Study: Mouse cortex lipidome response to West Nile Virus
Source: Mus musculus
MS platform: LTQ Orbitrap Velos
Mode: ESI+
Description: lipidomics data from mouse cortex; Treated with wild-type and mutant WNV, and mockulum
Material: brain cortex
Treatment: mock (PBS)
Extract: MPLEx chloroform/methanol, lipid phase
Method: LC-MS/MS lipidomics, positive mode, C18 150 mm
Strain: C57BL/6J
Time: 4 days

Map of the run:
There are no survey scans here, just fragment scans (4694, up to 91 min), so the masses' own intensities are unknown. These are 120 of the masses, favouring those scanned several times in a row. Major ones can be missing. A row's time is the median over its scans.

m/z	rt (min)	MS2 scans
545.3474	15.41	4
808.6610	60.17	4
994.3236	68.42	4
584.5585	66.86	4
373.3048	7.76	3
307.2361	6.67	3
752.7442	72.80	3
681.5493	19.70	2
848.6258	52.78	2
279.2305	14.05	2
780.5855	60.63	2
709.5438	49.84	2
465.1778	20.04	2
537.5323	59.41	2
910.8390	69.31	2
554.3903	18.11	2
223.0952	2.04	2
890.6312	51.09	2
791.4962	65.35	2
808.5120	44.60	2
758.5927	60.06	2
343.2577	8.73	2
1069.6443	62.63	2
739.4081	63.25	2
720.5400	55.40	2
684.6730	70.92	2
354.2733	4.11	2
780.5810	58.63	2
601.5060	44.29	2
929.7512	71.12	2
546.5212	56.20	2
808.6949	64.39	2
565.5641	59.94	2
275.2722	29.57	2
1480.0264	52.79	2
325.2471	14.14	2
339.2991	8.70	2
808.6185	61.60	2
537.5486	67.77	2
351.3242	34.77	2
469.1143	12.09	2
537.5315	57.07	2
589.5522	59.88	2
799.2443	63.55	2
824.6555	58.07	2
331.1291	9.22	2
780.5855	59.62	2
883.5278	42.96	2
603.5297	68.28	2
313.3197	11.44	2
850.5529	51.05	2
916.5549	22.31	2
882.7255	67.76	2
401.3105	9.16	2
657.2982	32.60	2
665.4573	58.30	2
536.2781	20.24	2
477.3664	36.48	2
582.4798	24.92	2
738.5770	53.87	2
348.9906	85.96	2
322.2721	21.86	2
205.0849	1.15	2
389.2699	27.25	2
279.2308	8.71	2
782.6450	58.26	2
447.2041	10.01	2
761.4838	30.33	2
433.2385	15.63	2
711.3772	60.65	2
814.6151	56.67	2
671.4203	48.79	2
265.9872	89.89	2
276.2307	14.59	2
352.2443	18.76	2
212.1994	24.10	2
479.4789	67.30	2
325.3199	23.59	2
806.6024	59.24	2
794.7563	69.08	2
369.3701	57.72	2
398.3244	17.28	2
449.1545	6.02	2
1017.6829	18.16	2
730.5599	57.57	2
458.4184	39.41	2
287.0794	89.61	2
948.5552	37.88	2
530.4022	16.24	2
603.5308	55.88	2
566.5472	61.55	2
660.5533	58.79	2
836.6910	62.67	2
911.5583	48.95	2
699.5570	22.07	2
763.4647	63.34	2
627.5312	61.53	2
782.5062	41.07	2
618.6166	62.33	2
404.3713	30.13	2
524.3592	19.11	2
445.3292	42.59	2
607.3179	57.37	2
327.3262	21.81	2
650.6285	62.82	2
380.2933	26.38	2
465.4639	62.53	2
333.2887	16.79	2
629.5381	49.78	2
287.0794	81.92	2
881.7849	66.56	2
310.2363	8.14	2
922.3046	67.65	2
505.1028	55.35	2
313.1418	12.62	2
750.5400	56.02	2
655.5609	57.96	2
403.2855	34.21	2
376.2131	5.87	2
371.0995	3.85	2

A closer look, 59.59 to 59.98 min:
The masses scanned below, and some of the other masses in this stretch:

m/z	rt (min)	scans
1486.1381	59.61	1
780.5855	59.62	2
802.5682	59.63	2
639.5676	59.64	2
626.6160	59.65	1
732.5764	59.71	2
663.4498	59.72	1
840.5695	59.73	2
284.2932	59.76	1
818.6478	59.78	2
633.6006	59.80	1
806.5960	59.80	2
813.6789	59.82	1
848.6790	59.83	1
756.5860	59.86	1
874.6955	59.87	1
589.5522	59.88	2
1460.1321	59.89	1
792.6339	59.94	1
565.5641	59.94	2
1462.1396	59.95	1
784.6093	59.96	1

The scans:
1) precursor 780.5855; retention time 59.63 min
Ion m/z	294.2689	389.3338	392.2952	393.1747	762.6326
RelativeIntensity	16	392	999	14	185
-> Best ion formula, uncertain: C45H83NO7P+.
Peak formulas, by exact mass: 392.2952 C27H38NO+

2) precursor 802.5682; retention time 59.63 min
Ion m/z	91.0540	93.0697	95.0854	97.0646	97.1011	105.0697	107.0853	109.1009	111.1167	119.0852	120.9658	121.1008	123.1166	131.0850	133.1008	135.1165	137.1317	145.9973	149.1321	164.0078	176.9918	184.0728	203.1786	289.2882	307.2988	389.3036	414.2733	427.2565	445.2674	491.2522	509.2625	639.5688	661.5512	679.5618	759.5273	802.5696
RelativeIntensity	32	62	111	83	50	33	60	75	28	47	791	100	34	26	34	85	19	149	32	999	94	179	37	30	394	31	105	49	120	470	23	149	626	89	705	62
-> Best ion formula, uncertain: C45H82NNaO7P+. (p = 0.88). Likely class: Glycerophospholipids.
Peak formulas, by exact mass: 93.0697 C7H9+; 95.0854 C7H11+; 97.0646 C6H9O+; 97.1011 C7H13+; 107.0853 C8H11+; 109.1009 C8H13+; 119.0852 C9H11+; 121.1008 C9H13+; 135.1165 C10H15+; 145.9973 C2H6NNaO3P+; 164.0078 C2H8NNaO4P+; 176.9918 C3H7NaO5P+; 307.2988 C21H39O+; 414.2733 C20H42NNaO4P+; 427.2565 C21H41NaO5P+; 445.2674 C21H43NaO6P+; 491.2522 C25H41NaO6P+; 759.5273 C43H77NaO7P+ (C2H5N lost); 802.5696 precursor

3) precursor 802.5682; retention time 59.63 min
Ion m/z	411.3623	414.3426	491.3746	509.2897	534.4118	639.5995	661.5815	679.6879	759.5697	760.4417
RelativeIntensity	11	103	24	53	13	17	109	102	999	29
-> Best ion formula, uncertain: C45H82NNaO7P+. A better scan would help confirm this.

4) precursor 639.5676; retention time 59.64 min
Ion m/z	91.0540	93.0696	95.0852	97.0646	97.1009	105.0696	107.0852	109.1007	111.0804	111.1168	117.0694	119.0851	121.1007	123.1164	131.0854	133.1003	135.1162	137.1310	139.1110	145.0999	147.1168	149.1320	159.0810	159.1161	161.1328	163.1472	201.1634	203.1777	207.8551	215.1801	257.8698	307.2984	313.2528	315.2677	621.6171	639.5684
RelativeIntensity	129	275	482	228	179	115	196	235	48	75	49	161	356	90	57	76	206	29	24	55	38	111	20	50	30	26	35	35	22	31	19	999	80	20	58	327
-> Best ion formula, uncertain: C43H75O3+.
Peak formulas, by exact mass: 91.0540 C7H7+; 93.0696 C7H9+; 95.0852 C7H11+; 97.0646 C6H9O+; 97.1009 C7H13+; 105.0696 C8H9+; 107.0852 C8H11+; 109.1007 C8H13+; 111.0804 C7H11O+; 111.1168 C8H15+; 117.0694 C9H9+; 119.0851 C9H11+; 121.1007 C9H13+; 123.1164 C9H15+; 131.0854 C10H11+; 133.1003 C10H13+; 135.1162 C10H15+; 145.0999 C11H13+; 149.1320 C11H17+; 159.1161 C12H15+; 307.2984 C21H39O+; 313.2528 C22H33O+; 639.5684 precursor

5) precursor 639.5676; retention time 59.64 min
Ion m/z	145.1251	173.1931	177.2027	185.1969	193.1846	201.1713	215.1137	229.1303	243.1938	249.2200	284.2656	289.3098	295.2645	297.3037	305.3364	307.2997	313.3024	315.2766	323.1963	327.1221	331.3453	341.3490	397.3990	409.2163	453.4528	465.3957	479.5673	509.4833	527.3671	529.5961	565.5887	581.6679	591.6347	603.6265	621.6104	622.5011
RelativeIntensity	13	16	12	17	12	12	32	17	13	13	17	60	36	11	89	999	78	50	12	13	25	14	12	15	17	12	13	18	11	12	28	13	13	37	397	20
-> Best ion formula, uncertain: C43H75O3+.
Peak formulas, by exact mass: 307.2997 C21H39O+

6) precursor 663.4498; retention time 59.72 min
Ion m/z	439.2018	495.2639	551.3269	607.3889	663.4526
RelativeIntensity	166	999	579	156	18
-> Likely Tris(2,4-di-tert-butylphenyl)phosphate, CC(C)(C)c1ccc(OP(=O)(Oc2ccc(C(C)(C)C)cc2C(C)(C)C)Oc2ccc(C(C)(C)C)cc2C(C)(C)C)c(C(C)(C)C)c1 (C42H63O4P, [M+H]+). (p = 0.80). Likely class: Organic phosphoric acids and derivatives.
Ranked candidates for C42H63O4P [M+H]+: Tris(2,4-di-tert-butylphenyl)phosphate, CC(C)(C)c1ccc(OP(=O)(Oc2ccc(C(C)(C)C)cc2C(C)(C)C)Oc2ccc(C(C)(C)C)cc2C(C)(C)C)c(C(C)(C)C)c1: 0.80; tris(3,5-ditert-butylphenyl) phosphate, CC(C)(C)c1cc(OP(=O)(Oc2cc(C(C)(C)C)cc(C(C)(C)C)c2)Oc2cc(C(C)(C)C)cc(C(C)(C)C)c2)cc(C(C)(C)C)c1: 0.04; other: 0.16
Peak formulas, by exact mass: 439.2018 C26H32O4P+; 495.2639 C30H40O4P+ (C12H24 lost); 551.3269 C34H48O4P+ (C8H16 lost); 607.3889 C38H56O4P+ (C4H8 lost); 663.4526 precursor

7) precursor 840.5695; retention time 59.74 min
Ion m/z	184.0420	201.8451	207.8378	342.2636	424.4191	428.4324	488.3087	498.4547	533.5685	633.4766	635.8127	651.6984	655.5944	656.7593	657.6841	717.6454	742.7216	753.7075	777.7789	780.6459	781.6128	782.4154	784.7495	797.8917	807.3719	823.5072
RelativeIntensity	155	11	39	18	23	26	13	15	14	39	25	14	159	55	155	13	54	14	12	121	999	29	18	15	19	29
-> Best ion formula, uncertain: C46H83NO10P+.

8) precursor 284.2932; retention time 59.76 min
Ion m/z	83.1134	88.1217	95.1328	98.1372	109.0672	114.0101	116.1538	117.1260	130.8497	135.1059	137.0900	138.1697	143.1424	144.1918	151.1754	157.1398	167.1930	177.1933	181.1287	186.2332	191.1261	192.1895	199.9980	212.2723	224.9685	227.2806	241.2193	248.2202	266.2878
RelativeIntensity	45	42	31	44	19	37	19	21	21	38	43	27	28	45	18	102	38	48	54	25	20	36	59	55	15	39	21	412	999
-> Best ion formula, uncertain: C18H38NO+.

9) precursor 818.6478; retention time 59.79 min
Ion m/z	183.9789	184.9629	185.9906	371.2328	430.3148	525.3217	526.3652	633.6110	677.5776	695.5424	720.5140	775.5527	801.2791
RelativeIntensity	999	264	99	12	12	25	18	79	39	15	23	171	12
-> Best ion formula, uncertain: C47H89NNaO8+. This ion alone may not settle the call.

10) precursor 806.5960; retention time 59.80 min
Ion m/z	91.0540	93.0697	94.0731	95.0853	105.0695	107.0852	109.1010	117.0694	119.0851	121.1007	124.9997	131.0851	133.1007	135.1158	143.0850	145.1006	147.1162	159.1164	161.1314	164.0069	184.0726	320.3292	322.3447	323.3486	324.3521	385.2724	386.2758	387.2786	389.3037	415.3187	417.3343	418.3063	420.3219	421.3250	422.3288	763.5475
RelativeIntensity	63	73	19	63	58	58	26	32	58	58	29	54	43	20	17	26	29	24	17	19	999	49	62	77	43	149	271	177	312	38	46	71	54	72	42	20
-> By mass alone: 131.0851 C10H11+, 121.1007 C9H13+, 119.0851 C9H11+, 107.0852 C8H11+, 105.0695 C8H9+, 95.0853 C7H11+, 93.0697 C7H9+, 91.0540 C7H7+. No formula scored well. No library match.

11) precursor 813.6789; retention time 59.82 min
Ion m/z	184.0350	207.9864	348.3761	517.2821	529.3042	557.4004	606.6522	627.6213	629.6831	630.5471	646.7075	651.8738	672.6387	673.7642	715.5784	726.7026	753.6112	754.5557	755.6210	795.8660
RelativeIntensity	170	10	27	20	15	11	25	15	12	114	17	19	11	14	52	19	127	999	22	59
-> Best ion formula, uncertain: C47H94N2O6P+. A better scan would help confirm this. Much of the strong signal is not assigned to this ion.

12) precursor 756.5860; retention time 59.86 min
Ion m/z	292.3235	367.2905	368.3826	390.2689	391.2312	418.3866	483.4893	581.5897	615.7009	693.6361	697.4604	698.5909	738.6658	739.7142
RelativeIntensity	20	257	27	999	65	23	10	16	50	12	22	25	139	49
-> Best ion formula, uncertain: C43H83NO7P+. (p = 0.75) Likely class: Glycerophospholipids.

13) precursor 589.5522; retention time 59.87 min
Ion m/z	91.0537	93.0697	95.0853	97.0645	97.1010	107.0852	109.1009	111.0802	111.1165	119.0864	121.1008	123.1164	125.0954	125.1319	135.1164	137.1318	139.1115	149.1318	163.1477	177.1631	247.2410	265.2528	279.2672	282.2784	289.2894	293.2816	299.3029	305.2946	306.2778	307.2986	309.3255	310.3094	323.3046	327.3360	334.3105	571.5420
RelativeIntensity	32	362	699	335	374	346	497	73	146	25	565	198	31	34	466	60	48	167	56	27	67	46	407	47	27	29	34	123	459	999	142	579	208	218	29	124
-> Best ion formula, uncertain: C39H73O3+. (p = 0.59).
Peak formulas, by exact mass: 93.0697 C7H9+; 95.0853 C7H11+; 97.0645 C6H9O+; 97.1010 C7H13+; 107.0852 C8H11+; 109.1009 C8H13+; 111.0802 C7H11O+; 111.1165 C8H15+; 121.1008 C9H13+; 123.1164 C9H15+; 135.1164 C10H15+; 137.1318 C10H17+; 139.1115 C9H15O+; 149.1318 C11H17+; 163.1477 C12H19+; 247.2410 C18H31+; 265.2528 C18H33O+; 279.2672 C19H35O+; 307.2986 C21H39O+; 571.5420 C39H71O2+ (H2O lost)

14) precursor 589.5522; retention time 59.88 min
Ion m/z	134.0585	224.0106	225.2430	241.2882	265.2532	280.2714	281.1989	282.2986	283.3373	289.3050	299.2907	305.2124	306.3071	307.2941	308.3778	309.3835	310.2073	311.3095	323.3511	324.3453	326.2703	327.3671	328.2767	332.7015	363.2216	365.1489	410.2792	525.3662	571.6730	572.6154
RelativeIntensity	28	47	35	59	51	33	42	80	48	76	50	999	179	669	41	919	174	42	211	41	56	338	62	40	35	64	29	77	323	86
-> Ion formula C39H73O3+; adduct and structure open. A better scan would help confirm this.

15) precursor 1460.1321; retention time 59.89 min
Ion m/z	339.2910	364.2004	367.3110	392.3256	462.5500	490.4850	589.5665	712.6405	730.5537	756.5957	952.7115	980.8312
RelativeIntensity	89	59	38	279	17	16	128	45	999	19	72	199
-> Best ion formula, uncertain: C82H161N2O14P2+. This ion alone may not settle the call. Much of the strong signal is not assigned to this ion.

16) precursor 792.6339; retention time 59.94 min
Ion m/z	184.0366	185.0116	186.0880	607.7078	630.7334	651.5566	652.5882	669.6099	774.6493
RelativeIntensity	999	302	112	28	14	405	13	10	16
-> Best ion formula, uncertain: C44H89NO8P+. The selected precursor is its M+2 isotope peak. (p = 0.55)

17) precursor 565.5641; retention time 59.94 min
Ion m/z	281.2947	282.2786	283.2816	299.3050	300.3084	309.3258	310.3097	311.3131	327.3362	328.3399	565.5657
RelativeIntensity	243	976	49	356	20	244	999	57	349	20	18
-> [M+H]+ of C36H72N2O2; probably N-[2-(hexadecanoylamino)ethyl]octadecanamide, CCCCCCCCCCCCCCCCCC(=O)NCCNC(=O)CCCCCCCCCCCCCCC or a near isomer. (p = 0.73). Likely class: Fatty Acyls.
Peak formulas, by exact mass: 281.2947 C18H37N2+; 282.2786 C18H36NO+; 299.3050 C18H39N2O+; 309.3258 C20H41N2+; 310.3097 C20H40NO+; 327.3362 C20H43N2O+; 565.5657 precursor

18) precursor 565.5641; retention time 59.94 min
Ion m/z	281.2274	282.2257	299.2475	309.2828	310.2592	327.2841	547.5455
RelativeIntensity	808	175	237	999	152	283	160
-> Ion formula C36H73N2O2+; adduct and structure open. A better scan would help confirm this. Much of the strong signal is not assigned to this ion.

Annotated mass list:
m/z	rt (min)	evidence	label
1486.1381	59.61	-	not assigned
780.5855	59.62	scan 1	tentatively C45H83NO7P+
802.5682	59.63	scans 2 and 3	tentatively C45H82NNaO7P+
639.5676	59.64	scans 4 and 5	tentatively C43H75O3+
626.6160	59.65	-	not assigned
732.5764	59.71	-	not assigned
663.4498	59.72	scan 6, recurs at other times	likely Tris(2,4-di-tert-butylphenyl)phosphate, C42H63O4P [M+H]+, usually a lab contaminant (perhaps background, or a peak's tail)
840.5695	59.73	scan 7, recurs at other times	tentatively C46H83NO10P+ (perhaps background, or a peak's tail)
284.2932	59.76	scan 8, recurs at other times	tentatively C18H38NO+ (perhaps background, or a peak's tail)
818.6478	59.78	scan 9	tentatively C47H89NNaO8+
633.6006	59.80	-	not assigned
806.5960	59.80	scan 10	not assigned
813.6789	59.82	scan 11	tentatively C47H94N2O6P+ (the spectrum may be mixed)
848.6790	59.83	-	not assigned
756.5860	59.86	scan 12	tentatively C43H83NO7P+
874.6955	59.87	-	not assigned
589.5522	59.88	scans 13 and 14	tentatively C39H73O3+
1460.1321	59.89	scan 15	tentatively C82H161N2O14P2+ (the spectrum may be mixed)
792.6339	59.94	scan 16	perhaps an isotope peak of C44H89NO8P+
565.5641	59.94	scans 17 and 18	likely N-[2-(hexadecanoylamino)ethyl]octadecanamide or an isomer, C36H72N2O2 [M+H]+, usually a lab contaminant
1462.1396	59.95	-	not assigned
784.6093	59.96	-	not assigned